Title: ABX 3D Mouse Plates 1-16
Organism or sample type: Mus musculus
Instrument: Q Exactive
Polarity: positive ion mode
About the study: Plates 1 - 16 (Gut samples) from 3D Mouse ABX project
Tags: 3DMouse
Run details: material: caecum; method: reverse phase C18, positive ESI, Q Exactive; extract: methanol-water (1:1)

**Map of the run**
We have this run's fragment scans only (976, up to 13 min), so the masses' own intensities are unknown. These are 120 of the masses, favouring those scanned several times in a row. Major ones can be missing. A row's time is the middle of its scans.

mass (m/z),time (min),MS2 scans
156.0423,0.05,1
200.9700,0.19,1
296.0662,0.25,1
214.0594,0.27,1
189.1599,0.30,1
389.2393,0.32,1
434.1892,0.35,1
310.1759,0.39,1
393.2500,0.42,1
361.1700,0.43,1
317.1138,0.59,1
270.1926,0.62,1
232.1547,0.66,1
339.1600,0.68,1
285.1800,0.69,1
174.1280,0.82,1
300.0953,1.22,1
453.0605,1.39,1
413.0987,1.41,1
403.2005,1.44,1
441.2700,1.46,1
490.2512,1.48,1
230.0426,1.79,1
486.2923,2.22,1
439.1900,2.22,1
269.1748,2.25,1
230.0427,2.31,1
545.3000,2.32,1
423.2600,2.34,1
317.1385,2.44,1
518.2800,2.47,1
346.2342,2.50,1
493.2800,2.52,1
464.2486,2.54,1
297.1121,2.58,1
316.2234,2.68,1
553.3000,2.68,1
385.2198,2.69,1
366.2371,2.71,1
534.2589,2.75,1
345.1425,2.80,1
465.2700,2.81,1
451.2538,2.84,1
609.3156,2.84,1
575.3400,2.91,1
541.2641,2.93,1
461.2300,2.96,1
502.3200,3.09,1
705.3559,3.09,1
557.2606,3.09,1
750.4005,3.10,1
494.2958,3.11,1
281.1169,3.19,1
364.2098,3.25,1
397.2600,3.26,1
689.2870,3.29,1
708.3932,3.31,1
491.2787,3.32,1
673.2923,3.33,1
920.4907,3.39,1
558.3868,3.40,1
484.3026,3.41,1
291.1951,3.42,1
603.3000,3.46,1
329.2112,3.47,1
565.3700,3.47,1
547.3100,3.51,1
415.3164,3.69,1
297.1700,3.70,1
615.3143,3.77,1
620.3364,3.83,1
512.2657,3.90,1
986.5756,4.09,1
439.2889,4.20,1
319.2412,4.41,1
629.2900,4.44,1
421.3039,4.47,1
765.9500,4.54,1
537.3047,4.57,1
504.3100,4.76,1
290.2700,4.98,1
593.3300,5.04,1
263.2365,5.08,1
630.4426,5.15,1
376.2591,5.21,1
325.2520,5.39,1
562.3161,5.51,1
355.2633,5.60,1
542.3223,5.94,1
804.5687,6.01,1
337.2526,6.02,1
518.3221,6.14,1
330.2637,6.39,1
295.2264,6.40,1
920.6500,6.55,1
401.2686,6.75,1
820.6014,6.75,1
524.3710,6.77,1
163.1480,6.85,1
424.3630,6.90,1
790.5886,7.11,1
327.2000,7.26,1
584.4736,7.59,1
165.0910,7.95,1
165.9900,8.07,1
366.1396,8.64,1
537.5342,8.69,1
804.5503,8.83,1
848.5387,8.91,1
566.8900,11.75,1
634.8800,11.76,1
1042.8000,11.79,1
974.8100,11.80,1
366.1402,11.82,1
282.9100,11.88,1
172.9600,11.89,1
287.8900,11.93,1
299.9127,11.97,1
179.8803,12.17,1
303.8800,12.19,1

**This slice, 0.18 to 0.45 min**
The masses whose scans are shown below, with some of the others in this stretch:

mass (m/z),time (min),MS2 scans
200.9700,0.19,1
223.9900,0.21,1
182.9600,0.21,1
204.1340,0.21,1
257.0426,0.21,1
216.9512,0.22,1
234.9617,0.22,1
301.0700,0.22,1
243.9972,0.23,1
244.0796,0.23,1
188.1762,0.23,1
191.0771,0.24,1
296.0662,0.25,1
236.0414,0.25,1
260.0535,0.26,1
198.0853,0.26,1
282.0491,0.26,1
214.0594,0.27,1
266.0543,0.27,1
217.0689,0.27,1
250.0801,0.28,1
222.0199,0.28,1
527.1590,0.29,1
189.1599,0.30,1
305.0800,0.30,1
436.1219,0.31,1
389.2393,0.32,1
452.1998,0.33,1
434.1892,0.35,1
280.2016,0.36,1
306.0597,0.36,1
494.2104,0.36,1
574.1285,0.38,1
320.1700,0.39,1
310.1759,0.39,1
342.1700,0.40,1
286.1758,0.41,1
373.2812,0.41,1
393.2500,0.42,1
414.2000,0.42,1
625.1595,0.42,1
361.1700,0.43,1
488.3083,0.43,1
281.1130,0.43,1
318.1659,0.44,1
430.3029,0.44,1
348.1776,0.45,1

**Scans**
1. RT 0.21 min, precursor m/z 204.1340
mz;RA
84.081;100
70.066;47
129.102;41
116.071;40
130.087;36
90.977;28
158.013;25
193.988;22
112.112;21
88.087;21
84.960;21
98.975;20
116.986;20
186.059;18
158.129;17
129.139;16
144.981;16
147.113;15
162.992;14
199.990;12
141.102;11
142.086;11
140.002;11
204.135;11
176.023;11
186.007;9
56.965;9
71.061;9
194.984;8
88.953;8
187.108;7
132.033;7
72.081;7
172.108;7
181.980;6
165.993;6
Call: Ion C8H18N3O3+, likely [M+H]+ of C8H17N3O3; structure open. Estimated probability 0.83. Likely class: Carboxylic acids and derivatives. This scan alone may not settle the call.
Assigned peaks:
70.066: C4H8N+
71.061: C3H7N2+
72.081: C4H10N+
84.081: C5H10N+
88.087: C3H10N3+
112.112: C7H14N+ (loss of CH4N2O3)
116.071: C5H10NO2+ (loss of C3H8N2O)
129.102: C6H13N2O+ (loss of C2H5NO2)
129.139: C7H17N2+ (loss of CHNO3)
130.087: C6H12NO2+ (loss of C2H6N2O)
141.102: C7H13N2O+ (loss of CH5NO2)
142.086: C7H12NO2+ (loss of CH6N2O)
147.113: C6H15N2O2+ (loss of C2H3NO)
158.129: C7H16N3O+ (loss of CH2O2)
172.108: C7H14N3O2+ (loss of CH4O)
187.108: C8H15N2O3+ (loss of NH3)
204.135: C8H18N3O3+ (precursor)
Ranked candidates for C8H17N3O3 [M+H]+:
GK dipeptide, NCCCCC(NC(=O)CN)C(=O)O (0.37)
lysylglycine, NCCCCC(N)C(=O)NCC(=O)O (0.03)
something else (0.60)

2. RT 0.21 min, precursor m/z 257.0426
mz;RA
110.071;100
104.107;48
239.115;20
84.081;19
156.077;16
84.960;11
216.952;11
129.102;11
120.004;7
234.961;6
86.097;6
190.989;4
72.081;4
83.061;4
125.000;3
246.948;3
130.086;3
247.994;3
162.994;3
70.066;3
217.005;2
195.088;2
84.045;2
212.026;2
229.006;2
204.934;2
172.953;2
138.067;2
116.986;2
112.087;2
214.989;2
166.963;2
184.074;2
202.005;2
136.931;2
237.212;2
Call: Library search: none. Formula: undetermined. Low-mass fragments fit 156.077 C6H10N3O2+.

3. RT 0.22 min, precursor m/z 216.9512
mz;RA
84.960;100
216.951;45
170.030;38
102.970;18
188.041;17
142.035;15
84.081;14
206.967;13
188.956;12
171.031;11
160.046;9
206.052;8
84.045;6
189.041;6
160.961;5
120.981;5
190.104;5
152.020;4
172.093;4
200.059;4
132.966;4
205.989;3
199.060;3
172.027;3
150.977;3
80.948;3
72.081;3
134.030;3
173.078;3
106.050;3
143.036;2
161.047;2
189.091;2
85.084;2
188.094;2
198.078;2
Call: Reads as inorganic or metal-containing ion. This scan alone may not settle the call. Estimated probability 0.78.

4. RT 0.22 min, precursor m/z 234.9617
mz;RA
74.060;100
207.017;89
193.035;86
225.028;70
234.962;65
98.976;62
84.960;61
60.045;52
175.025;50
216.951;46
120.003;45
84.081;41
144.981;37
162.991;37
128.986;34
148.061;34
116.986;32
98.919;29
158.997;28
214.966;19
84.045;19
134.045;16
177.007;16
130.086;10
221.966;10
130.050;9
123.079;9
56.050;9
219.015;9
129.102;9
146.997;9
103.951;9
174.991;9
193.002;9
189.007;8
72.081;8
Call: Reads as inorganic or metal-containing ion. This scan alone may not settle the call. Estimated probability 0.78.

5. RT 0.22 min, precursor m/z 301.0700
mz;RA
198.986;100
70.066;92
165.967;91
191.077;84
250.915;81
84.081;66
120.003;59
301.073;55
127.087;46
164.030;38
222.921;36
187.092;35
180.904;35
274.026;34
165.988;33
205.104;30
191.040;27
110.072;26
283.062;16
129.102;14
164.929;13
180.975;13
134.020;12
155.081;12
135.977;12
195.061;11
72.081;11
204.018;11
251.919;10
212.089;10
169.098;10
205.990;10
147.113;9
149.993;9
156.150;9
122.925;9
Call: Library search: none. Formula: undetermined. Low-mass fragments fit 147.113 C6H15N2O2+, 127.087 C6H11N2O+, 84.081 C5H10N+, 72.081 C4H10N+, 70.066 C4H8N+. Possible markers: 84.081 (lysine or pipecolate immonium), 70.066 (proline immonium).

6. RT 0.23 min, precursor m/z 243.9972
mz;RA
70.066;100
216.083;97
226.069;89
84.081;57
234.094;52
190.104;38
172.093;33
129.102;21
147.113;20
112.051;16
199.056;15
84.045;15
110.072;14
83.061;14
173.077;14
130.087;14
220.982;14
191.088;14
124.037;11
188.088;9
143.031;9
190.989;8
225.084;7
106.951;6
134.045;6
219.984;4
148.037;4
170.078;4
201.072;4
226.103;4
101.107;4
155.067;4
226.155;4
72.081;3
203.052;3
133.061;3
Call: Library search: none. Formula: undetermined.

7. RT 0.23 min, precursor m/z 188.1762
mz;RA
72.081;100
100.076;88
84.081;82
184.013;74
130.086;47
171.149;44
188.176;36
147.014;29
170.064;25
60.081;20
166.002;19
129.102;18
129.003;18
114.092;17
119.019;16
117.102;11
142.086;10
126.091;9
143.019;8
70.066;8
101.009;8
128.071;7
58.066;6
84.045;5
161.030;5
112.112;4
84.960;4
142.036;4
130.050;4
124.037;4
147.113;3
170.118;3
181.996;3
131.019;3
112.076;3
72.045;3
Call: Tentatively N1-Acetylspermidine, CC(=O)NCCCNCCCCN (C9H21N3O, [M+H]+). Estimated probability 0.63. Likely class: Carboximidic acids and derivatives.
Assigned peaks:
58.066: C3H8N+
60.081: C3H10N+
70.066: C4H8N+
72.081: C4H10N+
84.045: C4H6NO+
84.081: C5H10N+
100.076: C5H10NO+ (loss of C4H12N2)
112.112: C7H14N+ (loss of C2H8N2O)
114.092: C6H12NO+ (loss of C3H10N2)
117.102: C5H13N2O+ (loss of C4H9N)
129.102: C6H13N2O+ (loss of C3H9N)
171.149: C9H19N2O+ (loss of NH3)
188.176: C9H22N3O+ (precursor)
Ranked candidates for C9H21N3O [M+H]+:
N1-Acetylspermidine, CC(=O)NCCCNCCCCN (0.63)
N8-Acetylspermidine, CC(=O)NCCCCNCCCN (0.05)
something else (0.32)

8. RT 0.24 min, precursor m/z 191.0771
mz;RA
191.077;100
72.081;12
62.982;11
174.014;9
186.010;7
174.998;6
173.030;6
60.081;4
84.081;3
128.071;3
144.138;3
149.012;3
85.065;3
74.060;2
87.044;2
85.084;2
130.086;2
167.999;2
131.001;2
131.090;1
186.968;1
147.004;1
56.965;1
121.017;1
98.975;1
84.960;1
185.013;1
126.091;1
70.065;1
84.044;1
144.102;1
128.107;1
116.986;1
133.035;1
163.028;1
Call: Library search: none. Formula: undetermined.

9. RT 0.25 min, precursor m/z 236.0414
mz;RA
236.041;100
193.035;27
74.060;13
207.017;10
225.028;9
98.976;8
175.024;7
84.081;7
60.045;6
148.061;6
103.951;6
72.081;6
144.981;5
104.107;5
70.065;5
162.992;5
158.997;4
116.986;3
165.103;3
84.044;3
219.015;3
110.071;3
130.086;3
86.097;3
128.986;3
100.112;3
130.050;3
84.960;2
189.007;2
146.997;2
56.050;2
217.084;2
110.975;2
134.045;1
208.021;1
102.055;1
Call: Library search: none. Formula: undetermined. Neutral losses: NH3 to 219.015, HNCO to 193.035. Low-mass fragments fit 130.050 C5H8NO3+, 110.071 C5H8N3+, 84.081 C5H10N+, 84.044 C4H6NO+, 74.060 C3H8NO+, 60.045 C2H6NO+. Possible markers: 84.081 (lysine or pipecolate immonium).

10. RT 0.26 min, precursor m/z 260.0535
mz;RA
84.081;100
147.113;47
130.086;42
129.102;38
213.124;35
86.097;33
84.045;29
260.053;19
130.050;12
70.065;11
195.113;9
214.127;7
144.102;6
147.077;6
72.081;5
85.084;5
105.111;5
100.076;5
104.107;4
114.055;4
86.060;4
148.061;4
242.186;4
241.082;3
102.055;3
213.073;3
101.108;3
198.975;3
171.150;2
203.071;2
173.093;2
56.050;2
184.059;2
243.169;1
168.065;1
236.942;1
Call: Best ion formula, uncertain: C6H15NO8P+. The call may need more than this one scan. Estimated probability 0.53.
Assigned peaks:
70.065: C4H8N+
72.081: C4H10N+
84.045: C4H6NO+
84.081: C5H10N+
86.097: C5H12N+
100.076: C5H10NO+
104.107: C5H14NO+
114.055: C5H8NO2+
130.050: C5H8NO3+
130.086: C6H12NO2+
260.053: C6H15NO8P+ (precursor)
Ranked candidates for C6H14NO8P [M+H]+:
glycero-3-phosphoserine, NC(COP(=O)(O)OCC(O)CO)C(=O)O (0.33)
something else (0.67)

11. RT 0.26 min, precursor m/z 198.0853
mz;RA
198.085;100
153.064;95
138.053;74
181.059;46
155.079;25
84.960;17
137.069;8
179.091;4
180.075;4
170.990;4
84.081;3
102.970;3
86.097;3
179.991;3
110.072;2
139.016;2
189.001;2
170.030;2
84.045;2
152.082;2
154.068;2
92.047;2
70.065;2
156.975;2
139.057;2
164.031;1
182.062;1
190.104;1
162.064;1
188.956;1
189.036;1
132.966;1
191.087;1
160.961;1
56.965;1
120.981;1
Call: [M+Na]+, C6H13N3O3, NC(=O)NCCCC(N)C(=O)O, Citrulline [level 2]. Compound class: Organic acids and derivatives > Carboxylic acids and derivatives.
Assigned peaks:
92.047: C4H7NNa+
137.069: C5H10N2NaO+ (loss of CH3NO2)
138.053: C5H9NNaO2+ (loss of CH4N2O)
153.064: C5H10N2NaO2+ (loss of CH3NO)
155.079: C5H12N2NaO2+ (loss of HNCO)
180.075: C6H11N3NaO2+ (loss of H2O)
181.059: C6H10N2NaO3+ (loss of NH3)
198.085: C6H13N3NaO3+ (precursor)

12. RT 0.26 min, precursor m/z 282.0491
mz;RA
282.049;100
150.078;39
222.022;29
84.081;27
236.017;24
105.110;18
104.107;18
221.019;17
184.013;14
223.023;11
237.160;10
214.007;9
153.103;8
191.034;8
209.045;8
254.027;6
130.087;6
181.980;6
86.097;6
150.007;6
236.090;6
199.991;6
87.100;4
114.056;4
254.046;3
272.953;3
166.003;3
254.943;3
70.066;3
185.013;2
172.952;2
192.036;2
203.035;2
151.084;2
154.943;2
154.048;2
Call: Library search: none. Formula: undetermined. Neutral losses: C5H8O4 to 150.007. Low-mass fragments fit 130.087 C6H12NO2+, 114.056 C5H8NO2+, 70.066 C4H8N+.

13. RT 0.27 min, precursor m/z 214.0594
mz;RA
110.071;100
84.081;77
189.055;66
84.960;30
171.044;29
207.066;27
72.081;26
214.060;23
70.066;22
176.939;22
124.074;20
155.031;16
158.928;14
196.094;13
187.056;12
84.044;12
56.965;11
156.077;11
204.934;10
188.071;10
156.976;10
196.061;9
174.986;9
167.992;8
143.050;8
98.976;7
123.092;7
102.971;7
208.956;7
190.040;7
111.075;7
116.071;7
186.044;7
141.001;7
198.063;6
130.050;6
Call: Elutes with scan 11, and together they fit one molecule, C6H13N3O3, as [M+Na]+ there and [M+K]+ here. Tentatively Citrulline, NC(=O)NCCCC(N)C(=O)O (C6H13N3O3, [M+K]+).

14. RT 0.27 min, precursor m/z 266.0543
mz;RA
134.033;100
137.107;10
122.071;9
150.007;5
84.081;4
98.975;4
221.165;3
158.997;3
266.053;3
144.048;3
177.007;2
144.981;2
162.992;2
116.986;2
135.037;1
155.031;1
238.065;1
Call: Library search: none. Formula: undetermined. Low-mass fragments fit 122.071 C6H8N3+.

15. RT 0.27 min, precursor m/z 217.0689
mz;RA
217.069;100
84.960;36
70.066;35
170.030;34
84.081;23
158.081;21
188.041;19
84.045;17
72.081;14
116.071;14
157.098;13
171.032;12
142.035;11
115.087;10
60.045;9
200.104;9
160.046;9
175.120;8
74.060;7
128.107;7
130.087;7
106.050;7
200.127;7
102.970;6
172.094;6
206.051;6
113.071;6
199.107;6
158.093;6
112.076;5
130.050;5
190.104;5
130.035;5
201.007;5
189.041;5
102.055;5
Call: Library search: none. Formula: undetermined. Low-mass fragments fit 113.071 C5H9N2O+, 106.050 C3H8NO3+, 84.045 C4H6NO+, 74.060 C3H8NO+, 70.066 C4H8N+, 60.045 C2H6NO+. Possible markers: 84.045 (glutamate or glutamine fragment), 70.066 (proline immonium).

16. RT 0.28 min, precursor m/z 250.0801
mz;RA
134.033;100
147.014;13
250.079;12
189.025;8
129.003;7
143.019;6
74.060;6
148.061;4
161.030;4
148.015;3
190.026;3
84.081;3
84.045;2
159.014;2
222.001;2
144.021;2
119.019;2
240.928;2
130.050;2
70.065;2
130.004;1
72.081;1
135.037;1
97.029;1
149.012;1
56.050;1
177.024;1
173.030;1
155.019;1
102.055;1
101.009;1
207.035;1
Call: Tentatively Deoxycytidine, N=c1ccn(C2CC(O)C(CO)O2)c(O)n1 or a related isomer (C9H13N3O4, [M+Na]+). Estimated probability 0.58.
Assigned peaks:
74.060: C3H8NO+
134.033: C4H5N3NaO+
148.061: C5H10NO4+
250.079: C9H13N3NaO4+ (precursor)
Ranked candidates for C9H13N3O4 [M+Na]+:
Deoxycytidine, N=c1ccn(C2CC(O)C(CO)O2)c(O)n1 (0.50)
CC1OC(n2ccc(N)nc2=O)C(O)C1O (0.05)
something else (0.45)

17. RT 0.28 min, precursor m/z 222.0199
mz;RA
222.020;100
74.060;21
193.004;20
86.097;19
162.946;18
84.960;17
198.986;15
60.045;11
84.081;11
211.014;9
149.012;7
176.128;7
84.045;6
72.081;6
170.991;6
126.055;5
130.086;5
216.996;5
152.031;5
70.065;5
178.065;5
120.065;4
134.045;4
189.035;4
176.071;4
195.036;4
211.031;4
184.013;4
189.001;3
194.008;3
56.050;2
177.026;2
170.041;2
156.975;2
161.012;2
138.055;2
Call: Best ion formula, uncertain: C5H13KNO4S+. This scan alone may not settle the call.

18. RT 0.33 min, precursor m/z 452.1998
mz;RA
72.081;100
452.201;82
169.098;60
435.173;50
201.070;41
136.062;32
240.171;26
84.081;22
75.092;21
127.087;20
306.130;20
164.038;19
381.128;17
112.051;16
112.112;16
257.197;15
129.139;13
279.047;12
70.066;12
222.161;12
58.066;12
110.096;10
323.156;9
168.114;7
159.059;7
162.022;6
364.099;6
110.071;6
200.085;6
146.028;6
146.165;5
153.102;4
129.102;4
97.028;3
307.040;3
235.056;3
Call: Best ion formula, uncertain: C17H34N5O5S2+. Another ion of the same compound would help confirm this. Estimated probability 0.87.
Assigned peaks:
58.066: C3H8N+
70.066: C4H8N+
72.081: C4H10N+
75.092: C3H11N2+
84.081: C5H10N+
110.071: C5H8N3+
110.096: C7H12N+
112.051: C4H6N3O+
112.112: C7H14N+
127.087: C6H11N2O+
129.139: C7H17N2+
136.062: C5H6N5+
146.028: C5H8NO2S+
146.165: C7H20N3+
159.059: C6H11N2OS+
162.022: C5H8NO3S+
164.038: C5H10NO3S+
168.114: C8H14N3O+
169.098: C8H13N2O2+
200.085: C8H14N3OS+
222.161: C12H20N3O+
240.171: C12H22N3O2+
257.197: C12H25N4O2+
279.047: C9H15N2O4S2+
306.130: C12H24N3O2S2+
323.156: C12H27N4O2S2+
364.099: C13H22N3O5S2+ (loss of C4H12N2)
381.128: C13H25N4O5S2+ (loss of C4H9N)
435.173: C17H31N4O5S2+ (loss of NH3)
452.201: C17H34N5O5S2+ (precursor)

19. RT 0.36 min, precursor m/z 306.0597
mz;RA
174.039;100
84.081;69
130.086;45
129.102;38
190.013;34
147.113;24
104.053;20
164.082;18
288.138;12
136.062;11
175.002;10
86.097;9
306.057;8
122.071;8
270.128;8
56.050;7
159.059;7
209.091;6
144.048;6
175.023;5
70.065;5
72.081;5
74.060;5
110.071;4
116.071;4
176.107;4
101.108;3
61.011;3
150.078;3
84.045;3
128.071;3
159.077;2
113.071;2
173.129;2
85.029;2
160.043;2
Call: Tentatively Adenosine, Nc1ncnc2c1ncn2C1OC(CO)C(O)C1O (C10H13N5O4, [M+K]+). Another ion of the same compound would help confirm this. Estimated probability 0.54.
Assigned peaks:
56.050: C3H6N+
70.065: C4H8N+
72.081: C4H10N+
74.060: C3H8NO+
84.081: C5H10N+
110.071: C5H8N3+
122.071: C6H8N3+
130.086: C6H12NO2+
136.062: C5H6N5+
164.082: C8H10N3O+
306.057: C10H13KN5O4+ (precursor)

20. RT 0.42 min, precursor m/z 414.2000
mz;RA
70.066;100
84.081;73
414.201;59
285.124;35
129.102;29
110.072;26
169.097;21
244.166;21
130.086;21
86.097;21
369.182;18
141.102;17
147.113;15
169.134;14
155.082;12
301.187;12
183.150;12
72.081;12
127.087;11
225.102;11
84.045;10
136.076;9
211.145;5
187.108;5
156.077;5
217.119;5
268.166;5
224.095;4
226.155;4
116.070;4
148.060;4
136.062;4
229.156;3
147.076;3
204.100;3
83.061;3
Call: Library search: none. Formula: undetermined. Low-mass fragments fit 156.077 C6H10N3O2+, 147.113 C6H15N2O2+, 136.076 C8H10NO+, 86.097 C5H12N+, 84.081 C5H10N+, 84.045 C4H6NO+, 72.081 C4H10N+, 70.066 C4H8N+. Possible markers: 86.097 (leucine or isoleucine immonium), 84.081 (lysine or pipecolate immonium), 70.066 (proline immonium).

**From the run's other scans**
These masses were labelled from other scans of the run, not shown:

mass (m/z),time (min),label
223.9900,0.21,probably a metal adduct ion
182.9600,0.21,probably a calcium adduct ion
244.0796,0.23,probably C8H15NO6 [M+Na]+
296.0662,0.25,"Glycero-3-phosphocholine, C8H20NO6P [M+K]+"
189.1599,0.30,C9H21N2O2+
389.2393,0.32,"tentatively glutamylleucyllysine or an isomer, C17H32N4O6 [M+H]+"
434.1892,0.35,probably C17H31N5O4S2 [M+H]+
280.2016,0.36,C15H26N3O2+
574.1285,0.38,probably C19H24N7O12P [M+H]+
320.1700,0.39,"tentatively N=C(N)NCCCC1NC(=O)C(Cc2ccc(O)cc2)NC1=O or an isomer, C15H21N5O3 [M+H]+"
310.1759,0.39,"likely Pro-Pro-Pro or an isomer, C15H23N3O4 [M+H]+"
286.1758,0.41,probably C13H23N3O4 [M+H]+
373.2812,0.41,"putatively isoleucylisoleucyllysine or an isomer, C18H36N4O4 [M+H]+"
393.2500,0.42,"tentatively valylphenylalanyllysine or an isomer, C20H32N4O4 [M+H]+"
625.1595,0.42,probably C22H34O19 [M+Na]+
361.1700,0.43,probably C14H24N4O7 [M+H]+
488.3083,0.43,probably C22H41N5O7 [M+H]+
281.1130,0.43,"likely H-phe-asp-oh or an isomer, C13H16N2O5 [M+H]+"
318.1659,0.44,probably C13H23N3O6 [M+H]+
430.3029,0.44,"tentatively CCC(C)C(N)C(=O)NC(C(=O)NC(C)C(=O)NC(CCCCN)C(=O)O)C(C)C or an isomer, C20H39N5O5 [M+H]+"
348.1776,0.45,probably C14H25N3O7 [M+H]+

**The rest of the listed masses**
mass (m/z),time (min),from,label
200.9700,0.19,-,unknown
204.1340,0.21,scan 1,probably C8H17N3O3 [M+H]+
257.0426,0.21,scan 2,unknown
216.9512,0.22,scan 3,probably an inorganic or metal-containing ion
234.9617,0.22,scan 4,probably an inorganic or metal-containing ion
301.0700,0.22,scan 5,unknown
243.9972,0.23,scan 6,unknown
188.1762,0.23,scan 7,"tentatively N1-Acetylspermidine, C9H21N3O [M+H]+"
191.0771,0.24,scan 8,unknown
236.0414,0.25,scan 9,unknown
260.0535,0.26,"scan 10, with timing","tentatively C6H15NO8P+, though it may just be [M+K]+ of the molecule that gives 244.0796 (C8H15NO6)"
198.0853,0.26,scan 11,"putatively Citrulline, C6H13N3O3 [M+Na]+"
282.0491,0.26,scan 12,unknown
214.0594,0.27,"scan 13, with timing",probably [M+K]+ of the molecule that gives 198.0853 (putatively Citrulline)
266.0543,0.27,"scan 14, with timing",probably [M+K]+ of the molecule that gives 250.0801 (tentatively Deoxycytidine or an isomer)
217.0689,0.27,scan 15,unknown
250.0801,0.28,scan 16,"tentatively Deoxycytidine or an isomer, C9H13N3O4 [M+Na]+"
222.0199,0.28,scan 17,tentatively C5H13KNO4S+
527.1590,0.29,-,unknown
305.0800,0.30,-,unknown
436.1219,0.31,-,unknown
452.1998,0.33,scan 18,tentatively C17H34N5O5S2+
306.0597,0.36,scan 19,"tentatively Adenosine, C10H13N5O4 [M+K]+"
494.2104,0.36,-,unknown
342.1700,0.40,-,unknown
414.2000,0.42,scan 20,unknown

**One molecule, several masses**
- At 0.26 min, 2 masses probably come from one molecule, putatively Citrulline (C6H13N3O3): 198.0853 [M+Na]+ and 214.0594 [M+K]+.
- At 0.28 min, 2 masses probably come from one molecule, tentatively Deoxycytidine or an isomer (C9H13N3O4): 250.0801 [M+Na]+ and 266.0543 [M+K]+.